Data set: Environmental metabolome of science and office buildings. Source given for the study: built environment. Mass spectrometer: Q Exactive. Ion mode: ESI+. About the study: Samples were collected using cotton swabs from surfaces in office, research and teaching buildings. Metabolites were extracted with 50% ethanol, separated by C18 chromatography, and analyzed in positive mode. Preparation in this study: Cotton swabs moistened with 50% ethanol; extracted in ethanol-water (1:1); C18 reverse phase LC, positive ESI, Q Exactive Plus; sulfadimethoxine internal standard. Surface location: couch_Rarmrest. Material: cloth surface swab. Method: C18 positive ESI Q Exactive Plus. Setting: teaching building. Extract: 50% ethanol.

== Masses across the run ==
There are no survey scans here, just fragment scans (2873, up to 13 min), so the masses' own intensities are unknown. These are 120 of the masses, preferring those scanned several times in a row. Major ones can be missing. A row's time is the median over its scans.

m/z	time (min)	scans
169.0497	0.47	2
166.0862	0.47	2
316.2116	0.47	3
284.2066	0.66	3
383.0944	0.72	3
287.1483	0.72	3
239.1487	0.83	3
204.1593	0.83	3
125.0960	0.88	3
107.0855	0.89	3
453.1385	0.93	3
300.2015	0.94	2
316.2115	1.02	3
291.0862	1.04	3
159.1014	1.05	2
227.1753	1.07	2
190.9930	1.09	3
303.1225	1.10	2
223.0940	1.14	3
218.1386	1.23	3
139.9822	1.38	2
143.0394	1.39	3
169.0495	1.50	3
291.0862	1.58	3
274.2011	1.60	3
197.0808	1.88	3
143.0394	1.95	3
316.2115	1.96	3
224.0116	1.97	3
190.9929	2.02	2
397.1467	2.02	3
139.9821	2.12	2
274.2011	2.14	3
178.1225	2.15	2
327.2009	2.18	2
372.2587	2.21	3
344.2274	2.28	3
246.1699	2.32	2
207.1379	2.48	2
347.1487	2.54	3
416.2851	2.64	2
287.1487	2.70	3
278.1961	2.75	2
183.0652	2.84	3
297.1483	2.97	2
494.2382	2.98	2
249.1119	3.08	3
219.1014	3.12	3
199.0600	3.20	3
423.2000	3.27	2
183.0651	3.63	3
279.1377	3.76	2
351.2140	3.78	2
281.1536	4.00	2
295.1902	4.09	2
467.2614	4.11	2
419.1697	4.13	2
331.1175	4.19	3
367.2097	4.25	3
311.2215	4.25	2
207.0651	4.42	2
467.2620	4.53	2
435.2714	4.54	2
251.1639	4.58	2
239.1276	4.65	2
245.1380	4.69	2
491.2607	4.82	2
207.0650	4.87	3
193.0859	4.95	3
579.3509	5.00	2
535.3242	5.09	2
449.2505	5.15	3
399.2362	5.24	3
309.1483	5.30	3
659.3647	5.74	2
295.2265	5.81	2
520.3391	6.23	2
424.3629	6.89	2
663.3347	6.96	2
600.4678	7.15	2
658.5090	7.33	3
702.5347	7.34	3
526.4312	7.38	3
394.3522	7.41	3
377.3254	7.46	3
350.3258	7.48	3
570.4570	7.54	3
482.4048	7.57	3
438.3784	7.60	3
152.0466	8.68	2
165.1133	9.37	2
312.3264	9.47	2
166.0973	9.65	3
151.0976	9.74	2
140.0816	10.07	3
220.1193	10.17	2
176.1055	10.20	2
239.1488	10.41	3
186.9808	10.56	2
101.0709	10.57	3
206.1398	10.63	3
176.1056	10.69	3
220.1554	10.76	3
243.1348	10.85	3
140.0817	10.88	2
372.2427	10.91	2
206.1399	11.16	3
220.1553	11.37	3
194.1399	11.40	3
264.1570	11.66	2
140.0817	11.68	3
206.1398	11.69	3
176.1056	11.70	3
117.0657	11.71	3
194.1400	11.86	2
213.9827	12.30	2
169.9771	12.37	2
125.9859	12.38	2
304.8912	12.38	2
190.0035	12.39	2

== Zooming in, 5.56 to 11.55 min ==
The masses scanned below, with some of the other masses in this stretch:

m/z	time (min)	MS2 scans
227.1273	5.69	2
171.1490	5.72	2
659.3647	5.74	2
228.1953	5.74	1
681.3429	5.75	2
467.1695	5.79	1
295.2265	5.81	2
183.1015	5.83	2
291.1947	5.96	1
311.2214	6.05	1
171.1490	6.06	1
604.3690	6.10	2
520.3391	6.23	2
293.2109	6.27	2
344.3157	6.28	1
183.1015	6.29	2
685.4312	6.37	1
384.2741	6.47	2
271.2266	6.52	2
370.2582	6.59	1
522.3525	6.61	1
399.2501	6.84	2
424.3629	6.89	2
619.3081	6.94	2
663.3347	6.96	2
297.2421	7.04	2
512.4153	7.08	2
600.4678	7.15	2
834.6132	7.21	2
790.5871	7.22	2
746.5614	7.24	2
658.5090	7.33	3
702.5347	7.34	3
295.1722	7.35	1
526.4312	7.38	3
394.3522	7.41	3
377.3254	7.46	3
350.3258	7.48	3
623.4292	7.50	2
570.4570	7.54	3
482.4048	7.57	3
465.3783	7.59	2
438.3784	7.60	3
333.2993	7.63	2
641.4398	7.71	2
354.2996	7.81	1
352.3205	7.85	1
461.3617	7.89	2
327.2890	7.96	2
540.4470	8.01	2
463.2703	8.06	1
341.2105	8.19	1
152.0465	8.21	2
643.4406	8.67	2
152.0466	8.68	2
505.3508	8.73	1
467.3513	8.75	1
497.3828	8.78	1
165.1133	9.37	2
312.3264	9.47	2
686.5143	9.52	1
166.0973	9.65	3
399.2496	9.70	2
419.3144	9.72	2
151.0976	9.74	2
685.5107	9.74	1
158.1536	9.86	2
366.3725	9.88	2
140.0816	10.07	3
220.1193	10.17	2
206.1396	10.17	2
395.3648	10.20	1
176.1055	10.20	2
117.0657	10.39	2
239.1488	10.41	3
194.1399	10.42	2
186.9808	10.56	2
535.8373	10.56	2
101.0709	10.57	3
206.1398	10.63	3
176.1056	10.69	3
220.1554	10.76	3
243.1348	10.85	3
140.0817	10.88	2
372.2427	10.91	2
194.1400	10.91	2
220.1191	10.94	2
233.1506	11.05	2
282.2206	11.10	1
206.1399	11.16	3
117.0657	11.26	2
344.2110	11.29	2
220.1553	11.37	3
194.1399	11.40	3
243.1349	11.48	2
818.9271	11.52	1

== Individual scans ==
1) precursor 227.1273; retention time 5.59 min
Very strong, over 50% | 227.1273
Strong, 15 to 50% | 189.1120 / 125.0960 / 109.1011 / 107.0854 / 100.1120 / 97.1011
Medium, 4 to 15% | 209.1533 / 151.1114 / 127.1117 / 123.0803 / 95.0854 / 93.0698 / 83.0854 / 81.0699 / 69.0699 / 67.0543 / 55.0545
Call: The ion is C12H19O4+. May be an in-source fragment. (p = 0.97).
Peak assignments: 227.1273 = C12H19O4+ precursor | 189.1120 = C9H17O4+ (C3H2 lost) | 151.1114 = C10H15O+ (C2H4O3 lost) | 127.1117 = C8H15O+ | 125.0960 = C8H13O+ | 123.0803 = C8H11O+ | 109.1011 = C8H13+ | 107.0854 = C8H11+ | 97.1011 = C7H13+ | 95.0854 = C7H11+ | 93.0698 = C7H9+ | 83.0854 = C6H11+ | 81.0699 = C6H9+ | 69.0699 = C5H9+ | 67.0543 = C5H7+ | 55.0545 = C4H7+

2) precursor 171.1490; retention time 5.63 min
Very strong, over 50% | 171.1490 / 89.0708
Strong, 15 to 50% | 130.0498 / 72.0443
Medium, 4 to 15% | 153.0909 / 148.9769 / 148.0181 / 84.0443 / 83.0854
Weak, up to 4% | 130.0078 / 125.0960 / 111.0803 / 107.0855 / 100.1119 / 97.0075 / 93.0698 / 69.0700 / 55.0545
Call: Ion C9H19N2O+, likely [M+H]+ of C9H18N2O; structure open. (p = 0.91).
Candidates for C9H18N2O [M+H]+, with the chance of each: 3-Cyclohexyl-1,1-dimethylurea, CN(C)C(=O)NC1CCCCC1 0.14 | not listed 0.86
Peak assignments: 171.1490 = C9H19N2O+ precursor | 125.0960 = C8H13O+ (CH6N2 lost) | 111.0803 = C7H11O+ (C2H8N2 lost) | 107.0855 = C8H11+ | 100.1119 = C6H14N+ (C3H5NO lost) | 93.0698 = C7H9+ | 89.0708 = C3H9N2O+ (C6H10 lost) | 84.0443 = C4H6NO+ (C5H13N lost) | 83.0854 = C6H11+ (C3H8N2O lost) | 72.0443 = C3H6NO+ (C6H13N lost) | 69.0700 = C5H9+ | 55.0545 = C4H7+

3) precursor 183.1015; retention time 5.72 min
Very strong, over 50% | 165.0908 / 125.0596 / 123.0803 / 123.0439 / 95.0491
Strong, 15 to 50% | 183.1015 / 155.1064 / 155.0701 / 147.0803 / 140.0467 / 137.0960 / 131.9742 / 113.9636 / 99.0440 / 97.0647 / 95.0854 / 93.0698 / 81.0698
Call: The ion is C10H15O3+. (p = 1.00).
Peak assignments: 183.1015 = C10H15O3+ precursor | 165.0908 = C10H13O2+ (H2O lost) | 155.1064 = C9H15O2+ (CO lost) | 155.0701 = C8H11O3+ (C2H4 lost) | 147.0803 = C10H11O+ (2 H2O lost) | 140.0467 = C7H8O3+• | 137.0960 = C9H13O+ (CH2O2 lost) | 125.0596 = C7H9O2+ (C3H6O lost) | 123.0803 = C8H11O+ (C2H4O2 lost) | 123.0439 = C7H7O2+ (C3H8O lost) | 99.0440 = C5H7O2+ (C5H8O lost) | 97.0647 = C6H9O+ (C4H6O2 lost) | 95.0854 = C7H11+ (C3H4O3 lost) | 95.0491 = C6H7O+ (C4H8O2 lost) | 93.0698 = C7H9+ (C3H6O3 lost) | 81.0698 = C6H9+

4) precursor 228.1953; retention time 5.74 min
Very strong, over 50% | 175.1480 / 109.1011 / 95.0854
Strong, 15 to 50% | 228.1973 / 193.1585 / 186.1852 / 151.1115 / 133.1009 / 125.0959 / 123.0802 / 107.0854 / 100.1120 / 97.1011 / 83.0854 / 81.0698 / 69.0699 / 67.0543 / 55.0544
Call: The ion is C13H26NO2+. (p = 1.00).
Peak assignments: 228.1973 = C13H26NO2+ precursor | 193.1585 = C13H21O+ (H2O + NH3 lost) | 186.1852 = C11H24NO+ (C2H2O lost) | 175.1480 = C13H19+ (2 H2O + NH3 lost) | 151.1115 = C10H15O+ | 133.1009 = C10H13+ | 125.0959 = C8H13O+ | 123.0802 = C8H11O+ | 109.1011 = C8H13+ | 107.0854 = C8H11+ | 100.1120 = C6H14N+ | 97.1011 = C7H13+ | 95.0854 = C7H11+ | 83.0854 = C6H11+ | 81.0698 = C6H9+ | 69.0699 = C5H9+ | 67.0543 = C5H7+ | 55.0544 = C4H7+

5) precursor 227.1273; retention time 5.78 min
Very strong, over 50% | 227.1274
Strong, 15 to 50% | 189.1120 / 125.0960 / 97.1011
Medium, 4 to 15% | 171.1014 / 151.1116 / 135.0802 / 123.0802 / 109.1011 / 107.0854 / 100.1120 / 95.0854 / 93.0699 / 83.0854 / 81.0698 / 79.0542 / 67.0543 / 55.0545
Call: The ion is C12H19O4+. (p = 0.99).
Peak assignments: 227.1274 = C12H19O4+ precursor | 189.1120 = C9H17O4+ (C3H2 lost) | 171.1014 = C9H15O3+ (C3H4O lost) | 151.1116 = C10H15O+ (C2H4O3 lost) | 135.0802 = C9H11O+ (C3H8O3 lost) | 125.0960 = C8H13O+ | 123.0802 = C8H11O+ | 109.1011 = C8H13+ | 107.0854 = C8H11+ | 97.1011 = C7H13+ | 95.0854 = C7H11+ | 93.0699 = C7H9+ | 83.0854 = C6H11+ | 81.0698 = C6H9+ | 79.0542 = C6H7+ | 67.0543 = C5H7+ | 55.0545 = C4H7+

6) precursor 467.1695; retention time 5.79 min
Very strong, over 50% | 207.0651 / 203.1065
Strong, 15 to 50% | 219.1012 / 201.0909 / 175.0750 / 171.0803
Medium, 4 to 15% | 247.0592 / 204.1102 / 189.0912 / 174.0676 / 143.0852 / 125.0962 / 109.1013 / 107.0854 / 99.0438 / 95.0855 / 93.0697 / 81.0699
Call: Precursor ion composition C26H27O8+; no structure assigned.
Peak assignments: 247.0592 = C13H11O5+ | 219.1012 = C13H15O3+ | 207.0651 = C11H11O4+ | 203.1065 = C13H15O2+ | 201.0909 = C13H13O2+ | 189.0912 = C12H13O2+ | 175.0750 = C11H11O2+ | 171.0803 = C12H11O+ | 143.0852 = C11H11+ | 125.0962 = C8H13O+ | 109.1013 = C8H13+ | 107.0854 = C8H11+ | 99.0438 = C5H7O2+ | 95.0855 = C7H11+ | 93.0697 = C7H9+ | 81.0699 = C6H9+

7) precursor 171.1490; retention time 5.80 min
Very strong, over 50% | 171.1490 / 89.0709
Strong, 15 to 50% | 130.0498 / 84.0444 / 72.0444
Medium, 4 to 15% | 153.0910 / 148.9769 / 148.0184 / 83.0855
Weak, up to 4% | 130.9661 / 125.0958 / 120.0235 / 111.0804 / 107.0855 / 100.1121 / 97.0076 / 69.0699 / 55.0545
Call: Ion C9H19N2O+, likely [M+H]+ of C9H18N2O; structure open. (p = 0.91).
Candidates for C9H18N2O [M+H]+, with the chance of each: 3-Cyclohexyl-1,1-dimethylurea, CN(C)C(=O)NC1CCCCC1 0.14 | not listed 0.86
Peak assignments: 171.1490 = C9H19N2O+ precursor | 125.0958 = C8H13O+ (CH6N2 lost) | 111.0804 = C7H11O+ (C2H8N2 lost) | 107.0855 = C8H11+ | 100.1121 = C6H14N+ (C3H5NO lost) | 89.0709 = C3H9N2O+ (C6H10 lost) | 84.0444 = C4H6NO+ (C5H13N lost) | 83.0855 = C6H11+ (C3H8N2O lost) | 72.0444 = C3H6NO+ (C6H13N lost) | 69.0699 = C5H9+ | 55.0545 = C4H7+

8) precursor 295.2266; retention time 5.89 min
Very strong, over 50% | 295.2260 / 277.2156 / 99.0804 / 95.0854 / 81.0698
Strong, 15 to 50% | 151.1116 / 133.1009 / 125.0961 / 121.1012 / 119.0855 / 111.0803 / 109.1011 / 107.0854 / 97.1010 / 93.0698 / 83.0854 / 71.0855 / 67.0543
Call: The ion is C18H31O3+. (p = 1.00).
Peak assignments: 295.2260 = C18H31O3+ precursor | 277.2156 = C18H29O2+ (H2O lost) | 151.1116 = C10H15O+ | 133.1009 = C10H13+ | 125.0961 = C8H13O+ | 121.1012 = C9H13+ | 119.0855 = C9H11+ | 111.0803 = C7H11O+ | 109.1011 = C8H13+ | 107.0854 = C8H11+ | 99.0804 = C6H11O+ | 97.1010 = C7H13+ | 95.0854 = C7H11+ | 93.0698 = C7H9+ | 83.0854 = C6H11+ | 81.0698 = C6H9+ | 71.0855 = C5H11+ | 67.0543 = C5H7+

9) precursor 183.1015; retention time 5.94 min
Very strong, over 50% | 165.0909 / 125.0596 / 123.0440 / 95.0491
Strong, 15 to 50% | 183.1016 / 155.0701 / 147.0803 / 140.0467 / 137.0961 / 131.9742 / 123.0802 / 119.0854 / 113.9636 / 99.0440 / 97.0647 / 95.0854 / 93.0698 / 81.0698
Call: The ion is C10H15O3+. (p = 1.00).
Peak assignments: 183.1016 = C10H15O3+ precursor | 165.0909 = C10H13O2+ (H2O lost) | 155.0701 = C8H11O3+ (C2H4 lost) | 147.0803 = C10H11O+ (2 H2O lost) | 140.0467 = C7H8O3+• | 137.0961 = C9H13O+ (CH2O2 lost) | 125.0596 = C7H9O2+ (C3H6O lost) | 123.0802 = C8H11O+ (C2H4O2 lost) | 123.0440 = C7H7O2+ (C3H8O lost) | 119.0854 = C9H11+ (CH2O2 + H2O lost) | 99.0440 = C5H7O2+ (C5H8O lost) | 97.0647 = C6H9O+ (C4H6O2 lost) | 95.0854 = C7H11+ (C3H4O3 lost) | 95.0491 = C6H7O+ (C4H8O2 lost) | 93.0698 = C7H9+ (C3H6O3 lost) | 81.0698 = C6H9+

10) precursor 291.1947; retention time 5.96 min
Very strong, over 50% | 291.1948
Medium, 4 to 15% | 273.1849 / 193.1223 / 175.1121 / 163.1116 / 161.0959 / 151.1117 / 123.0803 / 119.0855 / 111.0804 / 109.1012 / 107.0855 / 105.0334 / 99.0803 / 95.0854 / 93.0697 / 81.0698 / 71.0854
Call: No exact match. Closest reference: FA 18:3;O ([M+H-H2O]+ 277.2162), shifted by +13.9793 (+O -H2). Ion formula C18H27O3+. The formula is firmer than the structure.
Peak assignments: 291.1948 = C18H27O3+ precursor | 273.1849 = C18H25O2+ (H2O lost) | 193.1223 = C12H17O2+ (C6H10O lost) | 175.1121 = C12H15O+ | 163.1116 = C11H15O+ | 161.0959 = C11H13O+ | 151.1117 = C10H15O+ | 123.0803 = C8H11O+ | 119.0855 = C9H11+ | 111.0804 = C7H11O+ | 109.1012 = C8H13+ | 107.0855 = C8H11+ | 105.0334 = C7H5O+ | 99.0803 = C6H11O+ | 95.0854 = C7H11+ | 93.0697 = C7H9+ | 81.0698 = C6H9+ | 71.0854 = C5H11+

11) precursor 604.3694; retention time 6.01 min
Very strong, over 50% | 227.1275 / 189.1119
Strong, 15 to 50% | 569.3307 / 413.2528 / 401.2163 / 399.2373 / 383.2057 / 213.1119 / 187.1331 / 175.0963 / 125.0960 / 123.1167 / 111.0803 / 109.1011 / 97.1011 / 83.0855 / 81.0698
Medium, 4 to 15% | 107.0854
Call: Ion C30H54NO11+, likely [M+NH4]+ of C30H50O11; structure open. (p = 0.99).
Peak assignments: 569.3307 = C30H49O10+ (H2O + NH3 lost) | 413.2528 = C22H37O7+ | 401.2163 = C20H33O8+ | 399.2373 = C21H35O7+ | 383.2057 = C20H31O7+ | 227.1275 = C12H19O4+ | 213.1119 = C11H17O4+ | 189.1119 = C9H17O4+ | 187.1331 = C10H19O3+ | 175.0963 = C8H15O4+ | 125.0960 = C8H13O+ | 123.1167 = C9H15+ | 111.0803 = C7H11O+ | 109.1011 = C8H13+ | 107.0854 = C8H11+ | 97.1011 = C7H13+ | 83.0855 = C6H11+ | 81.0698 = C6H9+

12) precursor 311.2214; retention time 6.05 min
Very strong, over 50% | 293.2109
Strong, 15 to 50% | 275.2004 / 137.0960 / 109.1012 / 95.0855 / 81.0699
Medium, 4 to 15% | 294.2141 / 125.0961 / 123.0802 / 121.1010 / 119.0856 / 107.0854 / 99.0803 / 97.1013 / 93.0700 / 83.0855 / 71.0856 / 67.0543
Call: The ion is C18H31O4+. (p = 1.00).
Peak assignments: 293.2109 = C18H29O3+ (H2O lost) | 275.2004 = C18H27O2+ (2 H2O lost) | 137.0960 = C9H13O+ | 125.0961 = C8H13O+ | 123.0802 = C8H11O+ | 121.1010 = C9H13+ | 119.0856 = C9H11+ | 109.1012 = C8H13+ | 107.0854 = C8H11+ | 99.0803 = C6H11O+ | 97.1013 = C7H13+ | 95.0855 = C7H11+ | 93.0700 = C7H9+ | 83.0855 = C6H11+ | 81.0699 = C6H9+ | 71.0856 = C5H11+ | 67.0543 = C5H7+

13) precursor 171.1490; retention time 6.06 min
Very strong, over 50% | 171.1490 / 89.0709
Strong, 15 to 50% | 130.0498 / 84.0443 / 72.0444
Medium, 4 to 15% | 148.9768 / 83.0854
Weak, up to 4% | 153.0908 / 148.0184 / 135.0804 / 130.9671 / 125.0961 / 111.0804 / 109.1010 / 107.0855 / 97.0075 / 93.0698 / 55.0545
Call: Ion C9H19N2O+, likely [M+H]+ of C9H18N2O; structure open. (p = 0.92).
Candidates for C9H18N2O [M+H]+, with the chance of each: 3-Cyclohexyl-1,1-dimethylurea, CN(C)C(=O)NC1CCCCC1 0.14 | not listed 0.86
Peak assignments: 171.1490 = C9H19N2O+ precursor | 125.0961 = C8H13O+ (CH6N2 lost) | 109.1010 = C8H13+ (CH6N2O lost) | 107.0855 = C8H11+ | 93.0698 = C7H9+ | 89.0709 = C3H9N2O+ (C6H10 lost) | 84.0443 = C4H6NO+ (C5H13N lost) | 83.0854 = C6H11+ (C3H8N2O lost) | 72.0444 = C3H6NO+ (C6H13N lost) | 55.0545 = C4H7+

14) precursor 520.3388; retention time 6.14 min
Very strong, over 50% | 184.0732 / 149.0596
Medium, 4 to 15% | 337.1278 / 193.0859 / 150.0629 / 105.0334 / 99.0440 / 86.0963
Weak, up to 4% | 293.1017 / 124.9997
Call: Ion C26H51NO7P+, likely [M+H]+ of C26H50NO7P; structure open. (p = 0.90). Likely class: Glycerophospholipids.
Peak assignments: 193.0859 = C11H13O3+ | 184.0732 = C5H15NO4P+ | 149.0596 = C9H9O2+ | 105.0334 = C7H5O+ | 99.0440 = C5H7O2+ | 86.0963 = C5H12N+

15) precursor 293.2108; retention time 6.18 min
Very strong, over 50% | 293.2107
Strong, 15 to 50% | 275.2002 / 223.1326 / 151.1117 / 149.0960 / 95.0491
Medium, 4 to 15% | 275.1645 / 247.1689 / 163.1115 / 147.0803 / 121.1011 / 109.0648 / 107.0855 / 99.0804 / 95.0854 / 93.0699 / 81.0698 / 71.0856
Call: The ion is C18H29O3+. (p = 1.00).
Peak assignments: 293.2107 = C18H29O3+ precursor | 275.2002 = C18H27O2+ (H2O lost) | 247.1689 = C16H23O2+ (C2H6O lost) | 223.1326 = C13H19O3+ (C5H10 lost) | 163.1115 = C11H15O+ | 151.1117 = C10H15O+ | 149.0960 = C10H13O+ | 147.0803 = C10H11O+ | 121.1011 = C9H13+ | 109.0648 = C7H9O+ | 107.0855 = C8H11+ | 99.0804 = C6H11O+ | 95.0854 = C7H11+ | 95.0491 = C6H7O+ | 93.0699 = C7H9+ | 81.0698 = C6H9+ | 71.0856 = C5H11+

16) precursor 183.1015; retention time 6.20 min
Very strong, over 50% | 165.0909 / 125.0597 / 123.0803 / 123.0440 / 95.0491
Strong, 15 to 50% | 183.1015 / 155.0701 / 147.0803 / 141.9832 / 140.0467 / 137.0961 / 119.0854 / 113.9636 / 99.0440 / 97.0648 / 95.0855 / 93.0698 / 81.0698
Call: The ion is C10H15O3+. (p = 1.00).
Peak assignments: 183.1015 = C10H15O3+ precursor | 165.0909 = C10H13O2+ (H2O lost) | 155.0701 = C8H11O3+ (C2H4 lost) | 147.0803 = C10H11O+ (2 H2O lost) | 140.0467 = C7H8O3+• | 137.0961 = C9H13O+ (CH2O2 lost) | 125.0597 = C7H9O2+ (C3H6O lost) | 123.0803 = C8H11O+ (C2H4O2 lost) | 123.0440 = C7H7O2+ (C3H8O lost) | 119.0854 = C9H11+ (CH2O2 + H2O lost) | 99.0440 = C5H7O2+ (C5H8O lost) | 97.0648 = C6H9O+ (C4H6O2 lost) | 95.0855 = C7H11+ (C3H4O3 lost) | 95.0491 = C6H7O+ (C4H8O2 lost) | 93.0698 = C7H9+ (C3H6O3 lost) | 81.0698 = C6H9+

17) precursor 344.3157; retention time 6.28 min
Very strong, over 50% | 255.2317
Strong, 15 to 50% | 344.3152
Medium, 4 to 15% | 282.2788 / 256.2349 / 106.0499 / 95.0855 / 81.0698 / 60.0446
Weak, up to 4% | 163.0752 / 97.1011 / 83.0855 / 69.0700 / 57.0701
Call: Ion C20H42NO3+, likely [M]+ of C20H42NO3; structure open. (p = 0.72).
Candidates for C20H42NO3 [M]+, with the chance of each: CCCCCCCCCCCCCC(=O)OCC[N+](C)(C)CCO (in silico) 0.13 | not listed 0.87
Peak assignments: 344.3152 = C20H42NO3+ precursor | 282.2788 = C18H36NO+ (C2H6O2 lost) | 255.2317 = C16H31O2+ (C4H11NO lost) | 106.0499 = C3H8NO3+ | 95.0855 = C7H11+ | 81.0698 = C6H9+ | 60.0446 = C2H6NO+

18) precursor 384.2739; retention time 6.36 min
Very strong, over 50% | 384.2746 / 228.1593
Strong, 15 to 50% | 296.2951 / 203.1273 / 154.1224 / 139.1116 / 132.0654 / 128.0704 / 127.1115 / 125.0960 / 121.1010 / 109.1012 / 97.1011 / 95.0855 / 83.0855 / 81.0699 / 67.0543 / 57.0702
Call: The ion is C21H38NO5+. (p = 0.94).
Peak assignments: 384.2746 = C21H38NO5+ precursor | 296.2951 = C19H38NO+ (C2O4 lost) | 228.1593 = C12H22NO3+ | 203.1273 = C10H19O4+ | 154.1224 = C9H16NO+ | 139.1116 = C9H15O+ | 132.0654 = C5H10NO3+ | 128.0704 = C6H10NO2+ | 127.1115 = C8H15O+ | 125.0960 = C8H13O+ | 121.1010 = C9H13+ | 109.1012 = C8H13+ | 97.1011 = C7H13+ | 95.0855 = C7H11+ | 83.0855 = C6H11+ | 81.0699 = C6H9+ | 67.0543 = C5H7+ | 57.0702 = C4H9+

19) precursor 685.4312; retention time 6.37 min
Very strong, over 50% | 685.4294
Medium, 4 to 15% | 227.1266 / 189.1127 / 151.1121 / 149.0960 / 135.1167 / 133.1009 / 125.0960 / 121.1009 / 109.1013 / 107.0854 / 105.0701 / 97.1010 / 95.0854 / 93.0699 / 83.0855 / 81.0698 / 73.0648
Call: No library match. No confident formula. Fragments with one fitting formula: 151.1121 C10H15O+, 149.0960 C10H13O+, 135.1167 C10H15+, 133.1009 C10H13+, 125.0960 C8H13O+, 121.1009 C9H13+, 109.1013 C8H13+, 107.0854 C8H11+, 105.0701 C8H9+, 97.1010 C7H13+, 95.0854 C7H11+, 93.0699 C7H9+, 83.0855 C6H11+, 81.0698 C6H9+, 73.0648 C4H9O+.

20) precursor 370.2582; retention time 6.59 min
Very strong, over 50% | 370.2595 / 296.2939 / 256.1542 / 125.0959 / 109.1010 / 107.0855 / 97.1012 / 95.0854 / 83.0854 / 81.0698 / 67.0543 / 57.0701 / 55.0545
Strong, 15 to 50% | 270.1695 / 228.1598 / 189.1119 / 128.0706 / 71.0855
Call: Ion C20H36NO5+, likely [M+H]+ of C20H35NO5; structure open. (p = 0.72).
Peak assignments: 370.2595 = C20H36NO5+ precursor | 270.1695 = C14H24NO4+ | 256.1542 = C13H22NO4+ | 228.1598 = C12H22NO3+ | 189.1119 = C9H17O4+ | 128.0706 = C6H10NO2+ | 125.0959 = C8H13O+ | 109.1010 = C8H13+ | 107.0855 = C8H11+ | 97.1012 = C7H13+ | 95.0854 = C7H11+ | 83.0854 = C6H11+ | 81.0698 = C6H9+ | 71.0855 = C5H11+ | 67.0543 = C5H7+ | 57.0701 = C4H9+ | 55.0545 = C4H7+

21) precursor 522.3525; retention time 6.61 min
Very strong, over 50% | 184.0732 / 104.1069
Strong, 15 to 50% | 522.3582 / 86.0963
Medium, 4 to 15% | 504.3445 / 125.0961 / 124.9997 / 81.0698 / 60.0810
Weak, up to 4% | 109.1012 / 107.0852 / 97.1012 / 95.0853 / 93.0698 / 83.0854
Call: The ion is C26H53NO7P+. (p = 1.00). Likely class: Glycerophospholipids.
Peak assignments: 522.3582 = C26H53NO7P+ precursor | 504.3445 = C26H51NO6P+ (H2O lost) | 184.0732 = C5H15NO4P+ | 125.0961 = C8H13O+ | 124.9997 = C2H6O4P+ | 104.1069 = C5H14NO+ | 86.0963 = C5H12N+ | 81.0698 = C6H9+ | 60.0810 = C3H10N+

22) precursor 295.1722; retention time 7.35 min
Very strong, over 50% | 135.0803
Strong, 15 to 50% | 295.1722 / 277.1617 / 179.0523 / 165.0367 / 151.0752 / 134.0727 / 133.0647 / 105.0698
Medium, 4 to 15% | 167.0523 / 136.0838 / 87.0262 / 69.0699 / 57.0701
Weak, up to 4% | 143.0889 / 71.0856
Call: Tentative composition C17H27O2S+. (p = 0.79).
Peak assignments: 295.1722 = C17H27O2S+ precursor | 277.1617 = C17H25OS+ (H2O lost) | 179.0523 = C10H11OS+ | 167.0523 = C9H11OS+ | 165.0367 = C9H9OS+ | 151.0752 = C9H11O2+ | 135.0803 = C9H11O+ | 134.0727 = C9H10O+• | 133.0647 = C9H9O+ | 105.0698 = C8H9+ | 87.0262 = C4H7S+ | 69.0699 = C5H9+ | 57.0701 = C4H9+

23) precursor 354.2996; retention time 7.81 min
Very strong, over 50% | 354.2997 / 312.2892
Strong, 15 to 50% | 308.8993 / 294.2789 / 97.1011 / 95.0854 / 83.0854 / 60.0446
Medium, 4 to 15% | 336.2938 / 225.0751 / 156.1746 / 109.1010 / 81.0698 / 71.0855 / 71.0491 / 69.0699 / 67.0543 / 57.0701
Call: The ion is C21H40NO3+. (p = 0.98).
Peak assignments: 354.2997 = C21H40NO3+ precursor | 312.2892 = C19H38NO2+ (C2H2O lost) | 294.2789 = C19H36NO+ (C2H4O2 lost) | 156.1746 = C10H22N+ | 109.1010 = C8H13+ | 97.1011 = C7H13+ | 95.0854 = C7H11+ | 83.0854 = C6H11+ | 81.0698 = C6H9+ | 71.0855 = C5H11+ | 71.0491 = C4H7O+ | 69.0699 = C5H9+ | 67.0543 = C5H7+ | 60.0446 = C2H6NO+ | 57.0701 = C4H9+

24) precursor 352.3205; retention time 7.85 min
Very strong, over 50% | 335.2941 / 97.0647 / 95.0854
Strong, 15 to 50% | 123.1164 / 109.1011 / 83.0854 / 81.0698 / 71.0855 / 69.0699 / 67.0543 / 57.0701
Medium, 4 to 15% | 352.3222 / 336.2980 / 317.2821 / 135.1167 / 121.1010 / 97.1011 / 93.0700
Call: Level 3: related to FA 22:1 amide, with +O -H2 (+13.9793 Da). So [M+H]+ of C22H41NO2. The scaffold is a hypothesis.
Peak assignments: 352.3222 = C22H42NO2+ precursor | 335.2941 = C22H39O2+ (NH3 lost) | 135.1167 = C10H15+ | 123.1164 = C9H15+ | 121.1010 = C9H13+ | 109.1011 = C8H13+ | 97.1011 = C7H13+ | 97.0647 = C6H9O+ | 95.0854 = C7H11+ | 93.0700 = C7H9+ | 83.0854 = C6H11+ | 81.0698 = C6H9+ | 71.0855 = C5H11+ | 69.0699 = C5H9+ | 67.0543 = C5H7+ | 57.0701 = C4H9+

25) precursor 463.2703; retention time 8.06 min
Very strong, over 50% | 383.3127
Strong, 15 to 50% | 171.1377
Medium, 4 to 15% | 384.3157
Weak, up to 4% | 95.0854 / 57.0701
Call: Ion C21H44NaO7S+, likely [M+Na]+ of C21H44O7S; structure open. (p = 0.95).
Candidates for C21H44O7S [M+Na]+, with the chance of each: 2-[2-(2-pentadecoxyethoxy)ethoxy]ethyl hydrogen sulfate, CCCCCCCCCCCCCCCOCCOCCOCCOS(=O)(=O)O 0.10 | not listed 0.90
Peak assignments: 383.3127 = C21H44NaO4+ (SO3 lost) | 171.1377 = C10H19O2+

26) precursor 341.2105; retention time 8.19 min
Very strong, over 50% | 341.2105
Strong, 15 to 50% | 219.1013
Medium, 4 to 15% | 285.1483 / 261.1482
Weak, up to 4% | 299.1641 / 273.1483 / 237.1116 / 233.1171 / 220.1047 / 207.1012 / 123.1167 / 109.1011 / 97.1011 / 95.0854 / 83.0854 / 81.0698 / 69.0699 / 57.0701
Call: The ion is C22H29O3+. (p = 1.00).
Peak assignments: 341.2105 = C22H29O3+ precursor | 299.1641 = C19H23O3+ (C3H6 lost) | 285.1483 = C18H21O3+ (C4H8 lost) | 273.1483 = C17H21O3+ (C5H8 lost) | 261.1482 = C16H21O3+ (C6H8 lost) | 233.1171 = C14H17O3+ | 219.1013 = C13H15O3+ | 207.1012 = C12H15O3+ | 123.1167 = C9H15+ | 109.1011 = C8H13+ | 97.1011 = C7H13+ | 95.0854 = C7H11+ | 83.0854 = C6H11+ | 81.0698 = C6H9+ | 69.0699 = C5H9+ | 57.0701 = C4H9+

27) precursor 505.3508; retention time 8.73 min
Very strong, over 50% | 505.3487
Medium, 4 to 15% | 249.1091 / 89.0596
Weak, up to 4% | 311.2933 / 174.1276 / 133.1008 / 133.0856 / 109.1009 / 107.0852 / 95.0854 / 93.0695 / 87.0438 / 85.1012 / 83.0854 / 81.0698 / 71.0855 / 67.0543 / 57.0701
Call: Ion C28H50NaO6+, likely [M+Na]+ of C28H50O6; structure open. (p = 0.93).
Peak assignments: 505.3487 = C28H50NaO6+ precursor | 311.2933 = C20H39O2+ | 249.1091 = C12H18NaO4+ | 133.1008 = C10H13+ | 109.1009 = C8H13+ | 107.0852 = C8H11+ | 95.0854 = C7H11+ | 93.0695 = C7H9+ | 87.0438 = C4H7O2+ | 85.1012 = C6H13+ | 83.0854 = C6H11+ | 81.0698 = C6H9+ | 71.0855 = C5H11+ | 67.0543 = C5H7+ | 57.0701 = C4H9+

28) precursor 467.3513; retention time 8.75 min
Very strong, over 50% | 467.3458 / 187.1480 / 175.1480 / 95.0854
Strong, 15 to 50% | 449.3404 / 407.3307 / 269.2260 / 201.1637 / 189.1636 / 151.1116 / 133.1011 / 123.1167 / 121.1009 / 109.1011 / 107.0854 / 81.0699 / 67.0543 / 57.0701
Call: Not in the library, but it fragments like a known compound (CC(=CCCC(C)C1CCC2(C)C3=CCC4C(C)(C)C(=O)CCC4(C)C3CCC12C)C(=O)O) offset by +12.0000 = +C. That gives C31H46O3 ([M+H]+). Treat the relationship as a lead only.
Peak assignments: 449.3404 = C31H45O2+ (H2O lost) | 201.1637 = C15H21+ | 189.1636 = C14H21+ | 187.1480 = C14H19+ | 175.1480 = C13H19+ | 133.1011 = C10H13+ | 123.1167 = C9H15+ | 121.1009 = C9H13+ | 109.1011 = C8H13+ | 107.0854 = C8H11+ | 95.0854 = C7H11+ | 81.0699 = C6H9+ | 67.0543 = C5H7+

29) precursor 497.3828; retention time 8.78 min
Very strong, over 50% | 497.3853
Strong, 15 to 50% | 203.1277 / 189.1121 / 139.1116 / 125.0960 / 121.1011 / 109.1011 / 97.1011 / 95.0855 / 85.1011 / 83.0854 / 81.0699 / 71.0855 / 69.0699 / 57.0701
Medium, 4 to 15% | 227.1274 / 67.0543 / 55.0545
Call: C29H53O6+ fits the precursor's mass; [M+H]+ of C29H52O6. Structure not assigned.
Peak assignments: 497.3853 = C29H53O6+ precursor | 227.1274 = C12H19O4+ | 203.1277 = C10H19O4+ | 189.1121 = C9H17O4+ | 139.1116 = C9H15O+ | 125.0960 = C8H13O+ | 121.1011 = C9H13+ | 109.1011 = C8H13+ | 97.1011 = C7H13+ | 95.0855 = C7H11+ | 85.1011 = C6H13+ | 83.0854 = C6H11+ | 81.0699 = C6H9+ | 71.0855 = C5H11+ | 69.0699 = C5H9+ | 67.0543 = C5H7+ | 57.0701 = C4H9+ | 55.0545 = C4H7+

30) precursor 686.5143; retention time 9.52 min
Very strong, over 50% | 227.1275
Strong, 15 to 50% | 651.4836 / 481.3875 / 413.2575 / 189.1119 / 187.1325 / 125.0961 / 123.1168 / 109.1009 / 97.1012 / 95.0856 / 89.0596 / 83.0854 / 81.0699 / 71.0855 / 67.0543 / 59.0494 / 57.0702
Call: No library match. No confident formula. Fragments with one fitting formula: 125.0961 C8H13O+, 123.1168 C9H15+, 109.1009 C8H13+, 97.1012 C7H13+, 95.0856 C7H11+, 89.0596 C4H9O2+, 83.0854 C6H11+, 81.0699 C6H9+, 71.0855 C5H11+, 67.0543 C5H7+, 59.0494 C3H7O+, 57.0702 C4H9+.

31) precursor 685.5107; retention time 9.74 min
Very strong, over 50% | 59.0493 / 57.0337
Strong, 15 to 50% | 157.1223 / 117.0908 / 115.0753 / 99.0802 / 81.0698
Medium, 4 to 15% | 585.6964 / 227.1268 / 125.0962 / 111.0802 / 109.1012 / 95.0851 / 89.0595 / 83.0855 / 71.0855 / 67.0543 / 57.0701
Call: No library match. No confident formula. Fragments with one fitting formula: 157.1223 C9H17O2+, 125.0962 C8H13O+, 117.0908 C6H13O2+, 115.0753 C6H11O2+, 111.0802 C7H11O+, 109.1012 C8H13+, 99.0802 C6H11O+, 95.0851 C7H11+, 89.0595 C4H9O2+, 83.0855 C6H11+, 81.0698 C6H9+, 71.0855 C5H11+, 67.0543 C5H7+, 59.0493 C3H7O+, 57.0701 C4H9+, 57.0337 C3H5O+.

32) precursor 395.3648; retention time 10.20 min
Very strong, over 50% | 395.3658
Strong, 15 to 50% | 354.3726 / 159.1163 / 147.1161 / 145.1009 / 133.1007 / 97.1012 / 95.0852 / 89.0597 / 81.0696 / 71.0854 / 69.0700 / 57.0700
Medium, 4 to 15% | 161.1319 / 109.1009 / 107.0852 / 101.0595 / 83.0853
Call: Ion C29H47+, likely [M+H-2H2O]+ of C29H50O2; structure open. (p = 0.82).
Peak assignments: 395.3658 = C29H47+ precursor | 161.1319 = C12H17+ | 159.1163 = C12H15+ | 147.1161 = C11H15+ | 145.1009 = C11H13+ | 133.1007 = C10H13+ | 109.1009 = C8H13+ | 107.0852 = C8H11+ | 97.1012 = C7H13+ | 95.0852 = C7H11+ | 83.0853 = C6H11+ | 81.0696 = C6H9+ | 71.0854 = C5H11+ | 69.0700 = C5H9+ | 57.0700 = C4H9+

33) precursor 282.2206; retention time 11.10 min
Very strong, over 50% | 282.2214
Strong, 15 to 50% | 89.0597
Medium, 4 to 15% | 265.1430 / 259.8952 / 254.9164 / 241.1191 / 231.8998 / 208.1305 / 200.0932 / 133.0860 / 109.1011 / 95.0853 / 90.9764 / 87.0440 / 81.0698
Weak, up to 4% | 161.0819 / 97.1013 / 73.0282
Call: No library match. No confident formula. Fragments with one fitting formula: 109.1011 C8H13+, 97.1013 C7H13+, 95.0853 C7H11+, 81.0698 C6H9+, 73.0282 C3H5O2+.

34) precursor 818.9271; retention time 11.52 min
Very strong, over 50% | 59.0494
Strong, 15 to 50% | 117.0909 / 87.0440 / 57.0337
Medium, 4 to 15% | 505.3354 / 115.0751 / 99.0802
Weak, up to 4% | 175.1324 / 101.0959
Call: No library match. No confident formula. Fragments with one fitting formula: 117.0909 C6H13O2+, 115.0751 C6H11O2+, 99.0802 C6H11O+, 87.0440 C4H7O2+, 59.0494 C3H7O+, 57.0337 C3H5O+.

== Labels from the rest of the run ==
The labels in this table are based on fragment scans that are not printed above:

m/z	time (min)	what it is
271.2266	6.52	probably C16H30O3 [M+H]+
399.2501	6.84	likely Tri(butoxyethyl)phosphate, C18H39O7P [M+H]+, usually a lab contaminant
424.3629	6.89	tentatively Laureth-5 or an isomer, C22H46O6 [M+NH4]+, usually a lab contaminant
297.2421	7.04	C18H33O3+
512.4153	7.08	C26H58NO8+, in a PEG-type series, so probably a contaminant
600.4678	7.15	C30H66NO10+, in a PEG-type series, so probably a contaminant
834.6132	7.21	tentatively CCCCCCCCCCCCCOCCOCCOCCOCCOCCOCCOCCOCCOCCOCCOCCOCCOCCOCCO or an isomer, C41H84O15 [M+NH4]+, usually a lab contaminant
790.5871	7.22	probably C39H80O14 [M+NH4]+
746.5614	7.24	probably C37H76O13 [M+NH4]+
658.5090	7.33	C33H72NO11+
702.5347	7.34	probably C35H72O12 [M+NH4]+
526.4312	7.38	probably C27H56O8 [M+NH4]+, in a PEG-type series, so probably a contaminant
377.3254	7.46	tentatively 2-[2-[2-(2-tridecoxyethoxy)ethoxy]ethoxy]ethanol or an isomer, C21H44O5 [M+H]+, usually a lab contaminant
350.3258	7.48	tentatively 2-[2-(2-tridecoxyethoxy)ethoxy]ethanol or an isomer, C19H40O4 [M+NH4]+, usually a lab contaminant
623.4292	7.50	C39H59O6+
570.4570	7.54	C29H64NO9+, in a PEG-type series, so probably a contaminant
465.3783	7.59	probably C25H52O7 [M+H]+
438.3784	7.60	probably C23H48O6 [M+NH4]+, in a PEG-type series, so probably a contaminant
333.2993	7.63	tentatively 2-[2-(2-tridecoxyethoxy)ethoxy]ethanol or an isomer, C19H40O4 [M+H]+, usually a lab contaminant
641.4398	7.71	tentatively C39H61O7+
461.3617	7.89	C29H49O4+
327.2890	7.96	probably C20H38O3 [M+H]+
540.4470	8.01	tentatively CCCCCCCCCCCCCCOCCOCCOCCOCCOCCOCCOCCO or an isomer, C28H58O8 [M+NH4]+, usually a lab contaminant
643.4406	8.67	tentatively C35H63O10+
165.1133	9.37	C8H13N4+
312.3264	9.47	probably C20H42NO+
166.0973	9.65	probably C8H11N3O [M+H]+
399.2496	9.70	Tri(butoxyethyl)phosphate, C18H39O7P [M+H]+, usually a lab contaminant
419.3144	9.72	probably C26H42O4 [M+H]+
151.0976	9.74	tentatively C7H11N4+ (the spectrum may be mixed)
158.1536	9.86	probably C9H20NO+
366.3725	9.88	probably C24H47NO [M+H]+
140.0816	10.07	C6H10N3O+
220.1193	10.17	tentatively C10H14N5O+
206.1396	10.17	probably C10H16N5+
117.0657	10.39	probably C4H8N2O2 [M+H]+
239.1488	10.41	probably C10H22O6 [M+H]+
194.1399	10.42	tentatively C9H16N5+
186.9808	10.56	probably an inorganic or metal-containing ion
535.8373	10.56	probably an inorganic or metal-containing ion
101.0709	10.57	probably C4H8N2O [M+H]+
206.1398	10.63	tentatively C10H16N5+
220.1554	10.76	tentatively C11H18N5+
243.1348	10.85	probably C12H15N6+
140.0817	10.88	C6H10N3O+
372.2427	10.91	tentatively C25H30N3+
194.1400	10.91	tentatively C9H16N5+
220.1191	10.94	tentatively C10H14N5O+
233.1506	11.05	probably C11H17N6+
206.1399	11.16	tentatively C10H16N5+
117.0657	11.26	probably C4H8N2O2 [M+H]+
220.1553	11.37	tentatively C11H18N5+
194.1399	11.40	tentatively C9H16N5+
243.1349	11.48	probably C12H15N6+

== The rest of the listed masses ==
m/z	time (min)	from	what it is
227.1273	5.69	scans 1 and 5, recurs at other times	C12H19O4+ (perhaps background, or a peak's tail)
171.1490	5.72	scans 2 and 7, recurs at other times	probably C9H18N2O [M+H]+ (perhaps background, or a peak's tail)
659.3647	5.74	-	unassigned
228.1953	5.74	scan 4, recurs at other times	C13H26NO2+ (perhaps background, or a peak's tail)
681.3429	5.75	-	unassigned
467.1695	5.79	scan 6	C26H27O8+
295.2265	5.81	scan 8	C18H31O3+
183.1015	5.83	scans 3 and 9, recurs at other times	C10H15O3+ (perhaps background, or a peak's tail)
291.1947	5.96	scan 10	C18H27O3+
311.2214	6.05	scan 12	C18H31O4+
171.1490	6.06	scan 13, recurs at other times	probably C9H18N2O [M+H]+ (perhaps background, or a peak's tail)
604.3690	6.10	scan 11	probably C30H50O11 [M+NH4]+
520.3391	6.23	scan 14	probably C26H50NO7P [M+H]+
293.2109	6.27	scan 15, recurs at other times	C18H29O3+ (perhaps background, or a peak's tail)
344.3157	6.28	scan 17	probably C20H42NO3 [M]+
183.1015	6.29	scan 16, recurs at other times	C10H15O3+ (perhaps background, or a peak's tail)
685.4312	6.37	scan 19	unassigned
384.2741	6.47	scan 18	C21H38NO5+
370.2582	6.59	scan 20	probably C20H35NO5 [M+H]+
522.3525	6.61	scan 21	C26H53NO7P+
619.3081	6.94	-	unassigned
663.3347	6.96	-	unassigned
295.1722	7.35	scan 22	tentatively C17H27O2S+
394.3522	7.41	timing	probably [M+NH4]+ of the molecule that gives 377.3254 (C21H44O5), usually a lab contaminant
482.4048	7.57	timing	probably [M+NH4]+ of the molecule that gives 465.3783 (C25H52O7)
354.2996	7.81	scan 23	C21H40NO3+
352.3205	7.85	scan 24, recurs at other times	probably C22H41NO2 [M+H]+ (perhaps background, or a peak's tail)
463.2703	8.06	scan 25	probably C21H44O7S [M+Na]+
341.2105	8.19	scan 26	C22H29O3+
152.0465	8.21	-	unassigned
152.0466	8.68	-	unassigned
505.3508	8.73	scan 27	probably C28H50O6 [M+Na]+
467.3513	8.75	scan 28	probably C31H46O3 [M+H]+
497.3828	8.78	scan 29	probably C29H52O6 [M+H]+
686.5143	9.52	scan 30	unassigned
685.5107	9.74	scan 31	unassigned
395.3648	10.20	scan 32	probably C29H50O2 [M+H-2H2O]+
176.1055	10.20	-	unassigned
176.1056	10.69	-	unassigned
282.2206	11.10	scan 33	unassigned
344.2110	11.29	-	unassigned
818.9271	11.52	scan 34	unassigned

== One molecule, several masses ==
- At 7.46 min, 2 masses probably come from one molecule, tentatively 2-[2-[2-(2-tridecoxyethoxy)ethoxy]ethoxy]ethanol or an isomer (C21H44O5), usually a lab contaminant: 377.3254 [M+H]+ and 394.3522 [M+NH4]+.
- At 7.59 min, 2 masses probably come from one molecule, C25H52O7: 465.3783 [M+H]+ and 482.4048 [M+NH4]+.